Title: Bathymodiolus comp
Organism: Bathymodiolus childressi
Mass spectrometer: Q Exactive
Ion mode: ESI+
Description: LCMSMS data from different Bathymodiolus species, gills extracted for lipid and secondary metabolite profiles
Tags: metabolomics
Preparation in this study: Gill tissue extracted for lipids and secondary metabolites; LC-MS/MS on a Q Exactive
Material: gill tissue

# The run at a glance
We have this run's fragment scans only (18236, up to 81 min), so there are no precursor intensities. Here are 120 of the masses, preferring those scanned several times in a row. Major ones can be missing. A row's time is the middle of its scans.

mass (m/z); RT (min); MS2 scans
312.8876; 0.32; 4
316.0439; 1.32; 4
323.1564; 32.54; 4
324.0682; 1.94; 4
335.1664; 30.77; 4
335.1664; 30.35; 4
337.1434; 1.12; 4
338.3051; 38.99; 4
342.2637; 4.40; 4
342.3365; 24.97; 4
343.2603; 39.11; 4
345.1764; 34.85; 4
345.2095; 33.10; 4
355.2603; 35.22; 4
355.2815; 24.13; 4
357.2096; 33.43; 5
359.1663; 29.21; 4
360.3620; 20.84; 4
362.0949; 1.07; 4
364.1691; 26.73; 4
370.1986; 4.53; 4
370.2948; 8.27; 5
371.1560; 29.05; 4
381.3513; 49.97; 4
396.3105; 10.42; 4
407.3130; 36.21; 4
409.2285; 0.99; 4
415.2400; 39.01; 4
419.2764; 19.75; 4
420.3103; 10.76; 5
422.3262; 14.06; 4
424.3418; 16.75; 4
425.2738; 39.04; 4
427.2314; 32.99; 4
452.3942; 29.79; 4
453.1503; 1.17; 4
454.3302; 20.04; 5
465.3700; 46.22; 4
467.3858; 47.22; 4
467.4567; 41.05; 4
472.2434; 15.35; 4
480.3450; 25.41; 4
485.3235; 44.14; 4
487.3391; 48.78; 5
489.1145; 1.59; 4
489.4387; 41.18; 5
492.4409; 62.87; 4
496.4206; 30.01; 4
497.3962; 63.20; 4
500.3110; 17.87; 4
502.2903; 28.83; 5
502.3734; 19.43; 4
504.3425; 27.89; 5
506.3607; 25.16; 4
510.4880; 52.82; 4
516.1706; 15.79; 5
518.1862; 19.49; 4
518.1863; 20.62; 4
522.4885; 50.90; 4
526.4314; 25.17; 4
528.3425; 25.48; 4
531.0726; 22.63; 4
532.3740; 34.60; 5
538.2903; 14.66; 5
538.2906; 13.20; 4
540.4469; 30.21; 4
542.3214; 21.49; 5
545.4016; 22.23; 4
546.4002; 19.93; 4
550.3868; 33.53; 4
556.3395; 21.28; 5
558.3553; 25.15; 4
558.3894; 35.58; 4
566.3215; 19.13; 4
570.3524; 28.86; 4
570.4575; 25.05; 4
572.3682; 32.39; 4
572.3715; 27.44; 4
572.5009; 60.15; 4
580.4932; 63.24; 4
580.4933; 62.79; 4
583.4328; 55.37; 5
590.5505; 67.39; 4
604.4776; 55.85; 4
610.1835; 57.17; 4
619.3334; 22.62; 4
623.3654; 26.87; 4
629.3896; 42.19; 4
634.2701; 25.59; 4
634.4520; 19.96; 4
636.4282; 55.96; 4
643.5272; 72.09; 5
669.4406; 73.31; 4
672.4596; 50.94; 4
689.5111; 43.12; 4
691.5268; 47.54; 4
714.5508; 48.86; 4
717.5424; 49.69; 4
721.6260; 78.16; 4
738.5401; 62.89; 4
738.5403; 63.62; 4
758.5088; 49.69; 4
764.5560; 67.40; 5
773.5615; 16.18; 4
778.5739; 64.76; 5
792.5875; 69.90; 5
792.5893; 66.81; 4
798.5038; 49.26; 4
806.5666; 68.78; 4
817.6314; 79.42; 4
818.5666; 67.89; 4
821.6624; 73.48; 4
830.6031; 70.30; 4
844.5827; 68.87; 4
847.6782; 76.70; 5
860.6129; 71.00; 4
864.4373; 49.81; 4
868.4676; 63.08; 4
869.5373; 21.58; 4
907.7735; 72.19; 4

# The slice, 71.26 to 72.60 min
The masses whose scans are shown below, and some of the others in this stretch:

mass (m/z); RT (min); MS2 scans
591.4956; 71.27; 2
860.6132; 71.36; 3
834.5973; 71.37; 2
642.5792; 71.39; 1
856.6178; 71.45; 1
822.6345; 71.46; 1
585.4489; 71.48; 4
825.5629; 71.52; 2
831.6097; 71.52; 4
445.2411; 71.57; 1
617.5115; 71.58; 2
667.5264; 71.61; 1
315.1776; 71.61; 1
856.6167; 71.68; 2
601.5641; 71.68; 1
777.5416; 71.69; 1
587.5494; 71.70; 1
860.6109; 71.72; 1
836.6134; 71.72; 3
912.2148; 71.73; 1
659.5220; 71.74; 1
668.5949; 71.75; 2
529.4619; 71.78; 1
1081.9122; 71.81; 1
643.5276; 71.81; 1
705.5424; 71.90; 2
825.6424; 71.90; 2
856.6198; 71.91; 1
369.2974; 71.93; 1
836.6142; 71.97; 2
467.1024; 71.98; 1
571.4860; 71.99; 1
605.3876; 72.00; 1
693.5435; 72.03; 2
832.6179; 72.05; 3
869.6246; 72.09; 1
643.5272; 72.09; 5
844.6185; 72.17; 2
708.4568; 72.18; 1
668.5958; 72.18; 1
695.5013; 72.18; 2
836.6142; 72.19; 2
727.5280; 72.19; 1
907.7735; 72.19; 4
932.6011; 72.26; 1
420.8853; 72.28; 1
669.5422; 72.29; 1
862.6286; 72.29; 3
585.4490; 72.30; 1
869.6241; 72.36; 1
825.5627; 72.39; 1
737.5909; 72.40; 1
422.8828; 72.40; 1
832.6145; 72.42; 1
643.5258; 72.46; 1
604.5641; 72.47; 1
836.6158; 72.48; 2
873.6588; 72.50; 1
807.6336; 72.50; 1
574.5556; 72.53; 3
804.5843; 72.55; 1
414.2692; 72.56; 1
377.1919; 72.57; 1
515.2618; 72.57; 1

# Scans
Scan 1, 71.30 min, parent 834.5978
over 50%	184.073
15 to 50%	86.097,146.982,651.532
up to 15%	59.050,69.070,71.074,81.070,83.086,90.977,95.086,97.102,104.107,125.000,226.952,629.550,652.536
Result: Lipid PC 40:6 (C48H84NO8P, [M+H]+); chains and positions are not fixed. (p = 0.94).
Assigned peaks: 651.532 C36H76O7P+; 629.550 C41H73O4+; 184.073 C5H15NO4P+; 86.097 C5H12N+

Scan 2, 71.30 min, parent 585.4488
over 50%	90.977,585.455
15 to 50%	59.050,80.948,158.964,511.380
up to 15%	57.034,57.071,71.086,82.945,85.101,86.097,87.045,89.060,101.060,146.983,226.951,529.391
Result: By mass alone: 101.060 C5H9O2+, 89.060 C4H9O2+, 87.045 C4H7O2+, 86.097 C5H12N+, 85.101 C6H13+, 71.086 C5H11+. No confident formula. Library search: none.

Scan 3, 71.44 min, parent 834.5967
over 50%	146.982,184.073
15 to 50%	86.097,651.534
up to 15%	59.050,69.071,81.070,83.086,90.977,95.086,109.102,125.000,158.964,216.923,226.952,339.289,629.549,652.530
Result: Lipid PC 40:6 (C48H84NO8P, [M+H]+); chains and positions are not fixed. (p = 0.93).
Assigned peaks: 651.534 C36H76O7P+; 184.073 C5H15NO4P+; 86.097 C5H12N+

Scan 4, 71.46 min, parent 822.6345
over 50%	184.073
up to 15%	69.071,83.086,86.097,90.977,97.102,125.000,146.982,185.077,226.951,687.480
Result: Probably PC O-40:5, C48H88NO7P, as [M+H]+. (p = 0.86).
Assigned peaks: 184.073 C5H15NO4P+; 86.097 C5H12N+

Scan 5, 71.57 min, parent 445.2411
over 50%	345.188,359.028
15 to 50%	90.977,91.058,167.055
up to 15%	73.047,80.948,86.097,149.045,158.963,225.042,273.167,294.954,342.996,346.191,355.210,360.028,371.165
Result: By mass alone: 149.045 C5H9O5+, 86.097 C5H12N+. No confident formula. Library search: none.

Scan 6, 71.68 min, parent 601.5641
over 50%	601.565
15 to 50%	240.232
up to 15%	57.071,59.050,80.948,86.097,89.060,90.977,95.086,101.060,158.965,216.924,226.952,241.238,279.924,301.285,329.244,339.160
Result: By mass alone: 101.060 C5H9O2+, 95.086 C7H11+, 89.060 C4H9O2+. No confident formula. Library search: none.

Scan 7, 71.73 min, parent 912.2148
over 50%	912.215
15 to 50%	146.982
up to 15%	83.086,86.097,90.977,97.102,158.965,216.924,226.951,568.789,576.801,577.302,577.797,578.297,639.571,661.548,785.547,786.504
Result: By mass alone: 97.102 C7H13+, 86.097 C5H12N+, 83.086 C6H11+. No confident formula. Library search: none.

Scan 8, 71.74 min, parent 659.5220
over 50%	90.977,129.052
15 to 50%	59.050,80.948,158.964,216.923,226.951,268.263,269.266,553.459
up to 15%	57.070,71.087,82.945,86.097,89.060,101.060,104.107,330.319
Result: Ion formula probably C39H72NaO6+. The call may need more than this one scan. Much of the strong signal is not assigned to this ion.

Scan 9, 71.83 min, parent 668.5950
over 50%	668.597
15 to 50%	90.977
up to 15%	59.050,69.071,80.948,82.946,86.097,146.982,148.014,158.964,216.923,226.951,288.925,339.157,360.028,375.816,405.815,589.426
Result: Reads as inorganic or metal-containing ion. (p = 0.80)

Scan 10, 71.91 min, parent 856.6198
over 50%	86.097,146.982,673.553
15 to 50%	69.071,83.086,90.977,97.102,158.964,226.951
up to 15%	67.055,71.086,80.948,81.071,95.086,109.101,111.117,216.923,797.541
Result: By mass alone: 111.117 C8H15+, 109.101 C8H13+, 97.102 C7H13+, 95.086 C7H11+, 86.097 C5H12N+, 83.086 C6H11+, 81.071 C6H9+, 71.086 C5H11+, 69.071 C5H9+, 67.055 C5H7+. No confident formula. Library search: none.

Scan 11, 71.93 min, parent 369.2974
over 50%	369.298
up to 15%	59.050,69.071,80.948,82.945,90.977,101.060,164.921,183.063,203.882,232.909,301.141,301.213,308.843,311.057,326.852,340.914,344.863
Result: By mass alone: 101.060 C5H9O2+. No confident formula. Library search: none.

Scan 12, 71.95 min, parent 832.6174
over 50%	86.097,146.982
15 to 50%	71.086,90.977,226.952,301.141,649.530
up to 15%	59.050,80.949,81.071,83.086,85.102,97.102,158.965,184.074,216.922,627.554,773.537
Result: By mass alone: 97.102 C7H13+, 86.097 C5H12N+, 85.102 C6H13+, 83.086 C6H11+, 71.086 C5H11+. No confident formula. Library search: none.

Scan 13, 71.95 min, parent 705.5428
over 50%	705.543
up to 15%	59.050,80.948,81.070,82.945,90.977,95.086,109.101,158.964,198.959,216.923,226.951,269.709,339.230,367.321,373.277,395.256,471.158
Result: By mass alone: 109.101 C8H13+, 95.086 C7H11+, 81.070 C6H9+, 59.050 C3H7O+. No confident formula. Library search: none.

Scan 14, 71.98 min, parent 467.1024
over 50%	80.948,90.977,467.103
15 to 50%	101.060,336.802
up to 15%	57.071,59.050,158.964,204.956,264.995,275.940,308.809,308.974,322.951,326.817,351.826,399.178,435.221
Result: Reads as inorganic or metal-containing ion. (p = 0.80)

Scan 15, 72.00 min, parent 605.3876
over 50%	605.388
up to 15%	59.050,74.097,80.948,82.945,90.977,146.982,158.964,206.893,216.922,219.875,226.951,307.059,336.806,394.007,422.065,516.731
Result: By mass alone: 74.097 C4H12N+, 59.050 C3H7O+. No confident formula. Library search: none.

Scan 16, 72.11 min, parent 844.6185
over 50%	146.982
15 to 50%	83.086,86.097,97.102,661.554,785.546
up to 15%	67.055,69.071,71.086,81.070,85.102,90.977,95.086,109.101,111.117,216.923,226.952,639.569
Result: Mass differences fit C3H9N to 785.546. By mass alone: 111.117 C8H15+, 109.101 C8H13+, 97.102 C7H13+, 95.086 C7H11+, 86.097 C5H12N+, 85.102 C6H13+, 83.086 C6H11+, 81.070 C6H9+, 71.086 C5H11+, 69.071 C5H9+. No confident formula. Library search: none.

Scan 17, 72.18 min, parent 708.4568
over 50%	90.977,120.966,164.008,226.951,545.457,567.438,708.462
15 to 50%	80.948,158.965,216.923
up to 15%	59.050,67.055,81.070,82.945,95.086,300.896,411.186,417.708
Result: Ion C37H68NNaO8P+, likely [M+Na]+ of C37H68NO8P; structure open.

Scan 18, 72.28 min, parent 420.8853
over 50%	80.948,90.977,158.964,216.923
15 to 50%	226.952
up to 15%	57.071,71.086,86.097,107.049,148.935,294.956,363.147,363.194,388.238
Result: Reads as inorganic or metal-containing ion. (p = 0.80)

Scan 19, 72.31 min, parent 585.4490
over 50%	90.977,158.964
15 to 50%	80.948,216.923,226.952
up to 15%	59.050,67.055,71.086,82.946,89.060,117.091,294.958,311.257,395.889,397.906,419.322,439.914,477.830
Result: By mass alone: 117.091 C6H13O2+, 89.060 C4H9O2+, 71.086 C5H11+, 67.055 C5H7+. No confident formula. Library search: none.

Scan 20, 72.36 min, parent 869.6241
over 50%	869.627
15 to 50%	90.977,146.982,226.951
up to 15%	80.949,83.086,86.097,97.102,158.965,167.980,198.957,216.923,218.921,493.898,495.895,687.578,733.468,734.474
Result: By mass alone: 97.102 C7H13+, 86.097 C5H12N+, 83.086 C6H11+. No confident formula. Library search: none.

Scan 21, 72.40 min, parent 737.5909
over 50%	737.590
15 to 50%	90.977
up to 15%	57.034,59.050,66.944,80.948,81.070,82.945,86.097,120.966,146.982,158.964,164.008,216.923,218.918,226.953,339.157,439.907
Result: By mass alone: 86.097 C5H12N+, 81.070 C6H9+. No confident formula. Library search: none.

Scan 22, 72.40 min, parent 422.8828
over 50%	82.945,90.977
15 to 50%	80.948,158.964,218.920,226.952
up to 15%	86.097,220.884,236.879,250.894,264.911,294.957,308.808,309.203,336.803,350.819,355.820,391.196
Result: Reads as inorganic or metal-containing ion. (p = 0.80)

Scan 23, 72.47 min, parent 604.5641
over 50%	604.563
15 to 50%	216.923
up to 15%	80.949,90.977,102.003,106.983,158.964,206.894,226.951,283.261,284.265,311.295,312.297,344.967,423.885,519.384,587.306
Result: Reads as inorganic or metal-containing ion. (p = 0.80)

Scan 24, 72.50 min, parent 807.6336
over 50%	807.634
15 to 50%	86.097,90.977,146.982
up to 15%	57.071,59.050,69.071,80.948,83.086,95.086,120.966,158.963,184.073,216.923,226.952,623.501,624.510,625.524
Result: Ion formula probably C45H89N2NaO6P+. (p = 0.58).
Assigned peaks: 807.634 precursor; 624.510 C35H72NNaO4P+; 146.982 C2H5NaO4P+; 95.086 C7H11+; 86.097 C5H12N+; 83.086 C6H11+; 69.071 C5H9+; 59.050 C3H7O+; 57.071 C4H9+

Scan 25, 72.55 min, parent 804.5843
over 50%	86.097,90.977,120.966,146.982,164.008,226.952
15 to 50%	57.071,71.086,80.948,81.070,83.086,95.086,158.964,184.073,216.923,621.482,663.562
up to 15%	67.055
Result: Ion formula probably C45H84NNaO7P+. (p = 0.54).
Assigned peaks: 164.008 C2H8NNaO4P+; 146.982 C2H5NaO4P+; 95.086 C7H11+; 86.097 C5H12N+; 83.086 C6H11+; 81.070 C6H9+; 71.086 C5H11+; 67.055 C5H7+; 57.071 C4H9+

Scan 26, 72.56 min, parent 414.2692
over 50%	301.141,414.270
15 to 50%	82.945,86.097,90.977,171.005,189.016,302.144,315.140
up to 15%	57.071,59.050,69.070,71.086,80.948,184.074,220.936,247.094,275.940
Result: By mass alone: 86.097 C5H12N+, 71.086 C5H11+, 69.070 C5H9+. No confident formula. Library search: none.

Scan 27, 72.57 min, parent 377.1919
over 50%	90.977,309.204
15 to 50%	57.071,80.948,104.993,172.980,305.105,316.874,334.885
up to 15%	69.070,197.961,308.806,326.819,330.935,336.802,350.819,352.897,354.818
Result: By mass alone: 69.070 C5H9+. No confident formula. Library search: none.

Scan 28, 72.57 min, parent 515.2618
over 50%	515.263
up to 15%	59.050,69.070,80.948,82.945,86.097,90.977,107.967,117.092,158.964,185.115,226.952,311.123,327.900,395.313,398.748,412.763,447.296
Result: By mass alone: 117.092 C6H13O2+, 86.097 C5H12N+, 69.070 C5H9+. No confident formula. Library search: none.

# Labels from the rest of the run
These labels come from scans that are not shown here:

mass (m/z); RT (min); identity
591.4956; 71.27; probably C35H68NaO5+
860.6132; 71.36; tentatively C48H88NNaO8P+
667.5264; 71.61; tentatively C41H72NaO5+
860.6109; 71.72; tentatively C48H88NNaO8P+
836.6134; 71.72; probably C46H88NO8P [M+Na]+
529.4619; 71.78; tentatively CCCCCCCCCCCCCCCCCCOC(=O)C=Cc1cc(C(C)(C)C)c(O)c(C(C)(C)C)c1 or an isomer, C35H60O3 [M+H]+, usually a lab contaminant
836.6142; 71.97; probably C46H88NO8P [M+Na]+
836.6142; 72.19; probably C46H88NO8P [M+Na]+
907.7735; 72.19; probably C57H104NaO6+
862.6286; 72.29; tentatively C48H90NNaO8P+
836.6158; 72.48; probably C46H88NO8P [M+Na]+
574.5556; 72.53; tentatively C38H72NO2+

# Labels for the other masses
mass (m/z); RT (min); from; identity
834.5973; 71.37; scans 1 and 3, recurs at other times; PC 40:6, C48H84NO8P [M+H]+ (perhaps background, or a peak's tail)
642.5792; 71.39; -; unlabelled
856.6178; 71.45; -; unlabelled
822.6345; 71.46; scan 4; likely PC O-40:5, C48H88NO7P [M+H]+
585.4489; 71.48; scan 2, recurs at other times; unlabelled (perhaps background, or a peak's tail)
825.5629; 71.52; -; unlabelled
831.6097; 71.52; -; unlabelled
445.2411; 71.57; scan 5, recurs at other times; unlabelled (perhaps background, or a peak's tail)
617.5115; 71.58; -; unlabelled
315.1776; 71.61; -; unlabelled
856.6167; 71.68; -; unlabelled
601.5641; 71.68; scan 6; unlabelled
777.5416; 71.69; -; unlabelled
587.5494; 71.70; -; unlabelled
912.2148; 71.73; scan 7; unlabelled
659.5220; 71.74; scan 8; tentatively C39H72NaO6+ (the spectrum may be mixed)
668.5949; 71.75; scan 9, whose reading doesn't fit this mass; unlabelled
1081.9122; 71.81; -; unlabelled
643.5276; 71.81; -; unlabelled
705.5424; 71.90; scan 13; unlabelled
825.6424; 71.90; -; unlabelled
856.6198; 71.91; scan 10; unlabelled
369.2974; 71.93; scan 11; unlabelled
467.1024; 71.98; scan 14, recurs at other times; probably an inorganic or metal-containing ion (perhaps background, or a peak's tail)
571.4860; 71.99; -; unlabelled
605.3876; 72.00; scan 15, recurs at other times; unlabelled (perhaps background, or a peak's tail)
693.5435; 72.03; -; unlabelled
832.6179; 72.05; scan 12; unlabelled
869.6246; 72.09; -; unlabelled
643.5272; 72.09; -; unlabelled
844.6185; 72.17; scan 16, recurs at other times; unlabelled (perhaps background, or a peak's tail)
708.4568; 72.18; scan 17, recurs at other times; probably C37H68NO8P [M+Na]+ (perhaps background, or a peak's tail)
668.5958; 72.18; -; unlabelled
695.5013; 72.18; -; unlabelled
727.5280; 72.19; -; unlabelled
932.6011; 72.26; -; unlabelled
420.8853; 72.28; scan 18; probably an inorganic or metal-containing ion
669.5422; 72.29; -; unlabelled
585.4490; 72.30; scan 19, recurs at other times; unlabelled (perhaps background, or a peak's tail)
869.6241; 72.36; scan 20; unlabelled
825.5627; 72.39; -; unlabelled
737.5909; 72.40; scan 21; unlabelled
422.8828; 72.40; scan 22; probably an inorganic or metal-containing ion
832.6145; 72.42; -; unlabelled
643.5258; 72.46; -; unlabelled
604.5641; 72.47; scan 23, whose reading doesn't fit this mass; unlabelled
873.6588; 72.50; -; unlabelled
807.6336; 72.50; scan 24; tentatively C45H89N2NaO6P+
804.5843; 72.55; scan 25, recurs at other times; tentatively C45H84NNaO7P+ (perhaps background, or a peak's tail)
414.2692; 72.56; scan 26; unlabelled
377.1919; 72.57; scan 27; unlabelled
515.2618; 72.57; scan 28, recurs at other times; unlabelled (perhaps background, or a peak's tail)